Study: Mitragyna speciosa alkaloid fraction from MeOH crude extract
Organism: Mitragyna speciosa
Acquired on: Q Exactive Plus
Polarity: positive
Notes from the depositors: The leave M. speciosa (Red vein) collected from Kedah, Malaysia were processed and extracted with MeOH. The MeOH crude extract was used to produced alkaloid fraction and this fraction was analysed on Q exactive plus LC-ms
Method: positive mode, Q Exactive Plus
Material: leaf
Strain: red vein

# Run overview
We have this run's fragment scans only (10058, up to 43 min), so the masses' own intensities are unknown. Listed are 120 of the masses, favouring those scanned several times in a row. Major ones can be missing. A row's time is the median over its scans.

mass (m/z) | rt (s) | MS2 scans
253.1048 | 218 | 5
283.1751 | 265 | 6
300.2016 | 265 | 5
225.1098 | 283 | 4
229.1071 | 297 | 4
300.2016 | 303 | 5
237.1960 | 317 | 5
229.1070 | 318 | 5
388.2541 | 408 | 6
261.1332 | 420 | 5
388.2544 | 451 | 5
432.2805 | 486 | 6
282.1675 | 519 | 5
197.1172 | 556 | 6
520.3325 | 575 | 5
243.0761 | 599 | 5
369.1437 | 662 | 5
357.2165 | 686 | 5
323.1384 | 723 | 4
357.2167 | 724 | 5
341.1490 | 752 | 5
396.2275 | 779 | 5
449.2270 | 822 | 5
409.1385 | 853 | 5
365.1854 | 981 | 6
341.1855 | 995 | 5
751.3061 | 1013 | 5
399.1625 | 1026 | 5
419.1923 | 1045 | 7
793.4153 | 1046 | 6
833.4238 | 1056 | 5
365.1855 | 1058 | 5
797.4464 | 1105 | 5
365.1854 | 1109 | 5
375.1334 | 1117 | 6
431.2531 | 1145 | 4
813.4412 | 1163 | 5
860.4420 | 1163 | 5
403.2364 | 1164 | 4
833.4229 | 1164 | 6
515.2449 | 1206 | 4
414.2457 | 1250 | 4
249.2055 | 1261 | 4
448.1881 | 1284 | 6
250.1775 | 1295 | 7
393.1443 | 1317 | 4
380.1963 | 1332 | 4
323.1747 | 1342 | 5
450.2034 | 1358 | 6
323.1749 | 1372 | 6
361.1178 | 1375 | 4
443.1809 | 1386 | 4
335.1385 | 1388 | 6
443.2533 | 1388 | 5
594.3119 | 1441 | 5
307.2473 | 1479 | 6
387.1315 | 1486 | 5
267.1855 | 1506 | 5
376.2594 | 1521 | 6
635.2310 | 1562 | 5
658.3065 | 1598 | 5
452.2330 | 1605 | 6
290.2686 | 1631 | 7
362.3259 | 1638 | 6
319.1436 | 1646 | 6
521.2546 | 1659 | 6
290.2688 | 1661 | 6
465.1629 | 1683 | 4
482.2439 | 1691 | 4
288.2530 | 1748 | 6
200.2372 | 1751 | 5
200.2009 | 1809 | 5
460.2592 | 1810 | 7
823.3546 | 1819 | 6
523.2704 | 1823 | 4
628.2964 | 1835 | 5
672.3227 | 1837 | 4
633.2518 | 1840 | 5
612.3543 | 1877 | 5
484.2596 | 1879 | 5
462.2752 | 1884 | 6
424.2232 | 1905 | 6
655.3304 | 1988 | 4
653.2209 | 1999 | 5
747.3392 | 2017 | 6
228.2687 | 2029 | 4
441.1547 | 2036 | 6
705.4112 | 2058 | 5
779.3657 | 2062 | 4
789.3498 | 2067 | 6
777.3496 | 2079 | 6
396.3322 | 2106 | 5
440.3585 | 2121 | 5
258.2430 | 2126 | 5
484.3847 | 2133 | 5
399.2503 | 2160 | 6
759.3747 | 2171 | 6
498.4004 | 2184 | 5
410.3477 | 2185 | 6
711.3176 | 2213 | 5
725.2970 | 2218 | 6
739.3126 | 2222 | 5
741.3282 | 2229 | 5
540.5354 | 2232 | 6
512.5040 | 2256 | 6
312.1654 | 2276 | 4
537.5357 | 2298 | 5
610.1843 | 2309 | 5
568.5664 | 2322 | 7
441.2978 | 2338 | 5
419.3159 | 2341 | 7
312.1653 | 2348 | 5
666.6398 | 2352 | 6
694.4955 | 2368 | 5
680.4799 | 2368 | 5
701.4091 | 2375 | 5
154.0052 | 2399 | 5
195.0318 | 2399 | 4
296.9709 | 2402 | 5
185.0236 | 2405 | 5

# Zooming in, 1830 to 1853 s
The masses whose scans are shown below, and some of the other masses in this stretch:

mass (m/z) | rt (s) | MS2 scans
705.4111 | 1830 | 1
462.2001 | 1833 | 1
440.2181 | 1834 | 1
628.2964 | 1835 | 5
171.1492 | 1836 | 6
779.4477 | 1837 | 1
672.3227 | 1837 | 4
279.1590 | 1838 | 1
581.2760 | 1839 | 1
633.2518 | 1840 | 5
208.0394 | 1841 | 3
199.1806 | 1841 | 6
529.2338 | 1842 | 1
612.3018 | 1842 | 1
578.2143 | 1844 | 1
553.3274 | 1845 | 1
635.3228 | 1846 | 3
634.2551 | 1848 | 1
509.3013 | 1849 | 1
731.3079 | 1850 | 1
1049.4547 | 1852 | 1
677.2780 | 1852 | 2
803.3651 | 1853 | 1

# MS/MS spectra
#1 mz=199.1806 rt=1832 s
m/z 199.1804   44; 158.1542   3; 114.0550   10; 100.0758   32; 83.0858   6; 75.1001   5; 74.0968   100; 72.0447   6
Likely formula C11H22N2O ([M+H]+, ion C11H23N2O+). (p = 0.94). Likely class: Organic carbonic acids and derivatives.
Peak formulas, by exact mass: 72.0447 C3H6NO+; 74.0968 C4H12N+; 83.0858 C6H11+; 100.0758 C5H10NO+ (C6H13N lost); 199.1804 C11H23N2O+ precursor
Possible structures for C11H22N2O [M+H]+ (probability): 3-cyclohexyl-1,1-diethylurea, CCN(CC)C(=O)NC1CCCCC1 (0.20); something else (0.80)

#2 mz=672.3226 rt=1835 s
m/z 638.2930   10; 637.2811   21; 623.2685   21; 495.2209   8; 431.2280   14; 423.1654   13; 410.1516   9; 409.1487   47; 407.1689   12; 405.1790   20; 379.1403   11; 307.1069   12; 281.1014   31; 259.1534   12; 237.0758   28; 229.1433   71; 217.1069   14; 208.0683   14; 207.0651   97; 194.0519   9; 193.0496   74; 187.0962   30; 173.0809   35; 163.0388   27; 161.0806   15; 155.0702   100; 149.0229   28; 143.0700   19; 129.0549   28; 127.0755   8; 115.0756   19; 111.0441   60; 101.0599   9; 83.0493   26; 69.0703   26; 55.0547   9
Tentative composition C32H50NO14+. (p = 0.87).
Peak formulas, by exact mass: 55.0547 C4H7+; 69.0703 C5H9+; 83.0493 C5H7O+; 101.0599 C5H9O2+; 111.0441 C6H7O2+; 115.0756 C6H11O2+; 127.0755 C7H11O2+; 129.0549 C6H9O3+; 143.0700 C7H11O3+; 149.0229 C8H5O3+; 155.0702 C8H11O3+; 161.0806 C7H13O4+; 163.0388 C9H7O3+; 173.0809 C8H13O4+; 187.0962 C9H15O4+; 193.0496 C10H9O4+; 207.0651 C11H11O4+; 217.1069 C10H17O5+; 229.1433 C12H21O4+; 237.0758 C12H13O5+; 259.1534 C13H23O5+; 281.1014 C14H17O6+; 307.1069 C15H17NO6+•; 379.1403 C19H23O8+; 405.1790 C21H27NO7+•; 407.1689 C21H27O8+; 409.1487 C20H25O9+; 423.1654 C21H27O9+; 431.2280 C21H35O9+; 495.2209 C25H35O10+; 623.2685 C31H43O13+

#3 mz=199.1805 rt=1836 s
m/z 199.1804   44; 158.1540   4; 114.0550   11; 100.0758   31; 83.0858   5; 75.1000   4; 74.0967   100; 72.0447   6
Likely formula C11H22N2O ([M+H]+, ion C11H23N2O+). (p = 0.94).
Peak formulas, by exact mass: 72.0447 C3H6NO+; 74.0967 C4H12N+; 83.0858 C6H11+; 100.0758 C5H10NO+ (C6H13N lost); 158.1540 C9H20NO+ (C2H3N lost); 199.1804 C11H23N2O+ precursor
Possible structures for C11H22N2O [M+H]+ (probability): 3-cyclohexyl-1,1-diethylurea, CCN(CC)C(=O)NC1CCCCC1 (0.20); something else (0.80)

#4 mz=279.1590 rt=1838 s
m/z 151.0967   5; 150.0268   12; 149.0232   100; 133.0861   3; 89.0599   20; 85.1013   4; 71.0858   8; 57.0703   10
[M+H]+ of C16H22O4; a weak lead is Dibutyl phthalate, CCCCOC(=O)c1ccccc1C(=O)OCCCC or something close to it. (p = 0.58). Likely class: Benzene and substituted derivatives.
Peak formulas, by exact mass: 57.0703 C4H9+; 71.0858 C5H11+; 149.0232 C8H5O3+; 151.0967 C6H15O4+

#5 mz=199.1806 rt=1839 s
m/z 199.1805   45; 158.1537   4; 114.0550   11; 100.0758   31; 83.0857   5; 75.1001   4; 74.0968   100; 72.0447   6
Likely formula C11H22N2O ([M+H]+, ion C11H23N2O+). (p = 0.95).
Peak formulas, by exact mass: 72.0447 C3H6NO+; 74.0968 C4H12N+; 83.0857 C6H11+; 100.0758 C5H10NO+ (C6H13N lost); 199.1805 C11H23N2O+ precursor
Possible structures for C11H22N2O [M+H]+ (probability): 3-cyclohexyl-1,1-diethylurea, CCN(CC)C(=O)NC1CCCCC1 (0.20); something else (0.80)

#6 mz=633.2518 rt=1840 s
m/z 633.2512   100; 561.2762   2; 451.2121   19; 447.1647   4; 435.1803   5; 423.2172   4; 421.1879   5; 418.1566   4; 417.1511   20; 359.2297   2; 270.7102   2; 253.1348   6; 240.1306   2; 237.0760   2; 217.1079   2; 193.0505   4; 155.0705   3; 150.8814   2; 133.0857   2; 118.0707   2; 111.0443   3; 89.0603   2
Likely formula C30H42O13 ([M+Na]+, ion C30H42NaO13+). This ion alone may not settle the call. (p = 0.92).
Peak formulas, by exact mass: 89.0603 C4H9O2+; 111.0443 C6H7O2+; 133.0857 C6H13O3+; 155.0705 C8H11O3+; 193.0505 C10H9O4+; 217.1079 C10H17O5+; 237.0760 C12H13O5+; 417.1511 C20H26NaO8+; 421.1879 C22H29O8+; 423.2172 C26H31O5+; 435.1803 C24H28NaO6+; 633.2512 C30H42NaO13+ precursor

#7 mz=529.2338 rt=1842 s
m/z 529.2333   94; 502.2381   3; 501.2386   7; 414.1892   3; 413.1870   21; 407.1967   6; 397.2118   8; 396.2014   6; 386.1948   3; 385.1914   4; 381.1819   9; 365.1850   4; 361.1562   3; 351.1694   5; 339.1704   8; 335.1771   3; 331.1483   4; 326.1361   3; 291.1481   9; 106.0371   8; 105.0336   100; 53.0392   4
Tentative composition C31H33N2O6+. (p = 0.70).
Peak formulas, by exact mass: 53.0392 C4H5+; 105.0336 C7H5O+; 291.1481 C19H19N2O+; 331.1483 C26H19+; 339.1704 C20H23N2O3+; 351.1694 C21H23N2O3+; 381.1819 C22H25N2O4+; 385.1914 C25H25N2O2+; 397.2118 C23H29N2O4+; 407.1967 C24H27N2O4+; 413.1870 C26H25N2O3+; 501.2386 C30H33N2O5+ (CO lost); 529.2333 C31H33N2O6+ precursor

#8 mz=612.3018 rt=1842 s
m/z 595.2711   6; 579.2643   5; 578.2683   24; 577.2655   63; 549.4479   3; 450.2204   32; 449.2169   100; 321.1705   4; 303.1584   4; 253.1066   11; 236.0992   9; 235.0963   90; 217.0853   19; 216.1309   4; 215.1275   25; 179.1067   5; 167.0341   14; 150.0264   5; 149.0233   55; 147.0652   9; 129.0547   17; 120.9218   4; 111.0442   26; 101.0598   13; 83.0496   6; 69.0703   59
Tentative composition C30H46NO12+. (p = 0.67).
Peak formulas, by exact mass: 69.0703 C5H9+; 83.0496 C5H7O+; 101.0598 C5H9O2+; 111.0442 C6H7O2+; 129.0547 C6H9O3+; 147.0652 C6H11O4+; 149.0233 C8H5O3+; 167.0341 C8H7O4+; 179.1067 C11H15O2+; 215.1275 C11H19O4+; 217.0853 C13H13O3+; 235.0963 C13H15O4+; 253.1066 C13H17O5+; 303.1584 C18H23O4+; 449.2169 C24H33O8+; 577.2655 C30H41O11+ (H2O + NH3 lost)

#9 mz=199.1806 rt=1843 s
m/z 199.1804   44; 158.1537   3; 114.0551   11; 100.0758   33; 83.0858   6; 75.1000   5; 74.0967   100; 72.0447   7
Likely formula C11H22N2O ([M+H]+, ion C11H23N2O+). (p = 0.95). Likely class: Organic carbonic acids and derivatives.
Peak formulas, by exact mass: 72.0447 C3H6NO+; 74.0967 C4H12N+; 83.0858 C6H11+; 100.0758 C5H10NO+ (C6H13N lost); 199.1804 C11H23N2O+ precursor
Possible structures for C11H22N2O [M+H]+ (probability): 3-cyclohexyl-1,1-diethylurea, CCN(CC)C(=O)NC1CCCCC1 (0.20); something else (0.80)

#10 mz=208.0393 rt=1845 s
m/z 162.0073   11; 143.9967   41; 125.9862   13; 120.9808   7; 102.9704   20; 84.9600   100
Reads as calcium adduct ion (CaC7H10N3O2+). (p = 0.80)

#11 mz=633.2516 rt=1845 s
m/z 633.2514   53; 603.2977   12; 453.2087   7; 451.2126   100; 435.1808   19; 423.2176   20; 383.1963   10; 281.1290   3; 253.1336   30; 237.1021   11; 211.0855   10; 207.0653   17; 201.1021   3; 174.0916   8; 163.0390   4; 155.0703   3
Likely formula C30H42O13 ([M+Na]+, ion C30H42NaO13+). (p = 0.91). Likely class: Carboxylic acids and derivatives. This ion alone may not settle the call.
Peak formulas, by exact mass: 207.0653 C11H11O4+; 423.2176 C26H31O5+; 453.2087 C21H34NaO9+; 633.2514 C30H42NaO13+ precursor

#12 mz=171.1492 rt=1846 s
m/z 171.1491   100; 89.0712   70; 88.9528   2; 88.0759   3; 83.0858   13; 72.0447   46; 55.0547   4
Likely formula C9H18N2O ([M+H]+, ion C9H19N2O+). (p = 0.89).
Peak formulas, by exact mass: 55.0547 C4H7+; 72.0447 C3H6NO+ (C6H13N lost); 83.0858 C6H11+ (C3H8N2O lost); 88.0759 C4H10NO+ (C5H9N lost); 89.0712 C3H9N2O+ (C6H10 lost); 171.1491 C9H19N2O+ precursor
Possible structures for C9H18N2O [M+H]+ (probability): 3-Cyclohexyl-1,1-dimethylurea, CN(C)C(=O)NC1CCCCC1 (0.14); something else (0.86)

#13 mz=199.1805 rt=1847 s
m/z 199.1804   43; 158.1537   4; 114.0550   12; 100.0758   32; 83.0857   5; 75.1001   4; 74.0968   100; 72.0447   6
Likely formula C11H22N2O ([M+H]+, ion C11H23N2O+). (p = 0.94).
Peak formulas, by exact mass: 72.0447 C3H6NO+; 74.0968 C4H12N+; 83.0857 C6H11+; 100.0758 C5H10NO+ (C6H13N lost); 158.1537 C9H20NO+ (C2H3N lost); 199.1804 C11H23N2O+ precursor
Possible structures for C11H22N2O [M+H]+ (probability): 3-cyclohexyl-1,1-diethylurea, CCN(CC)C(=O)NC1CCCCC1 (0.20); something else (0.80)

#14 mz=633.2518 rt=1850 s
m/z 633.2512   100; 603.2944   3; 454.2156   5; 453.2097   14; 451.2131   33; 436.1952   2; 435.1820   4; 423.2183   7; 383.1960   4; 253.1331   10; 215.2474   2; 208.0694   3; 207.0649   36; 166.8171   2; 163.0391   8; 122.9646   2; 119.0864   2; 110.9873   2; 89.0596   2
By mass alone: 119.0864 C9H11+, 89.0596 C4H9O2+. No confident formula. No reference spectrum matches.

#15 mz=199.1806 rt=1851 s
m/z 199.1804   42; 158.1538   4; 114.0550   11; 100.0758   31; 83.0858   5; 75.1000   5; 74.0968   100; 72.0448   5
Likely formula C11H22N2O ([M+H]+, ion C11H23N2O+). (p = 0.94).
Peak formulas, by exact mass: 72.0448 C3H6NO+; 74.0968 C4H12N+; 83.0858 C6H11+; 100.0758 C5H10NO+ (C6H13N lost); 199.1804 C11H23N2O+ precursor
Possible structures for C11H22N2O [M+H]+ (probability): 3-cyclohexyl-1,1-diethylurea, CCN(CC)C(=O)NC1CCCCC1 (0.20); something else (0.80)

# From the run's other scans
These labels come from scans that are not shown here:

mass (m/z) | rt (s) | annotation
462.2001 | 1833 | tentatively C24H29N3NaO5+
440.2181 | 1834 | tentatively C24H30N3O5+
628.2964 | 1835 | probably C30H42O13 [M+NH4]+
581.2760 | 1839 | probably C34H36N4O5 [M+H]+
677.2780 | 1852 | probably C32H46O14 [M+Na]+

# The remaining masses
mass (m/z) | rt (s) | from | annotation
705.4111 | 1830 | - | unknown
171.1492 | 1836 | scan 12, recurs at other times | probably C9H18N2O [M+H]+ (perhaps background, or a peak's tail)
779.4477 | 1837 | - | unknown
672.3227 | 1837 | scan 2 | tentatively C32H50NO14+
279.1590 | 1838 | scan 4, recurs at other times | tentatively Dibutyl phthalate or an isomer, C16H22O4 [M+H]+, usually a lab contaminant (perhaps background, or a peak's tail)
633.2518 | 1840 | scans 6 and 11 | probably C30H42O13 [M+Na]+
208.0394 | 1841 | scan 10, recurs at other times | probably a calcium adduct ion (perhaps background, or a peak's tail)
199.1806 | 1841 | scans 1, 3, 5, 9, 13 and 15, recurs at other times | probably C11H22N2O [M+H]+ (perhaps background, or a peak's tail)
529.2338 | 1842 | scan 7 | tentatively C31H33N2O6+
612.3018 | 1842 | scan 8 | tentatively C30H46NO12+
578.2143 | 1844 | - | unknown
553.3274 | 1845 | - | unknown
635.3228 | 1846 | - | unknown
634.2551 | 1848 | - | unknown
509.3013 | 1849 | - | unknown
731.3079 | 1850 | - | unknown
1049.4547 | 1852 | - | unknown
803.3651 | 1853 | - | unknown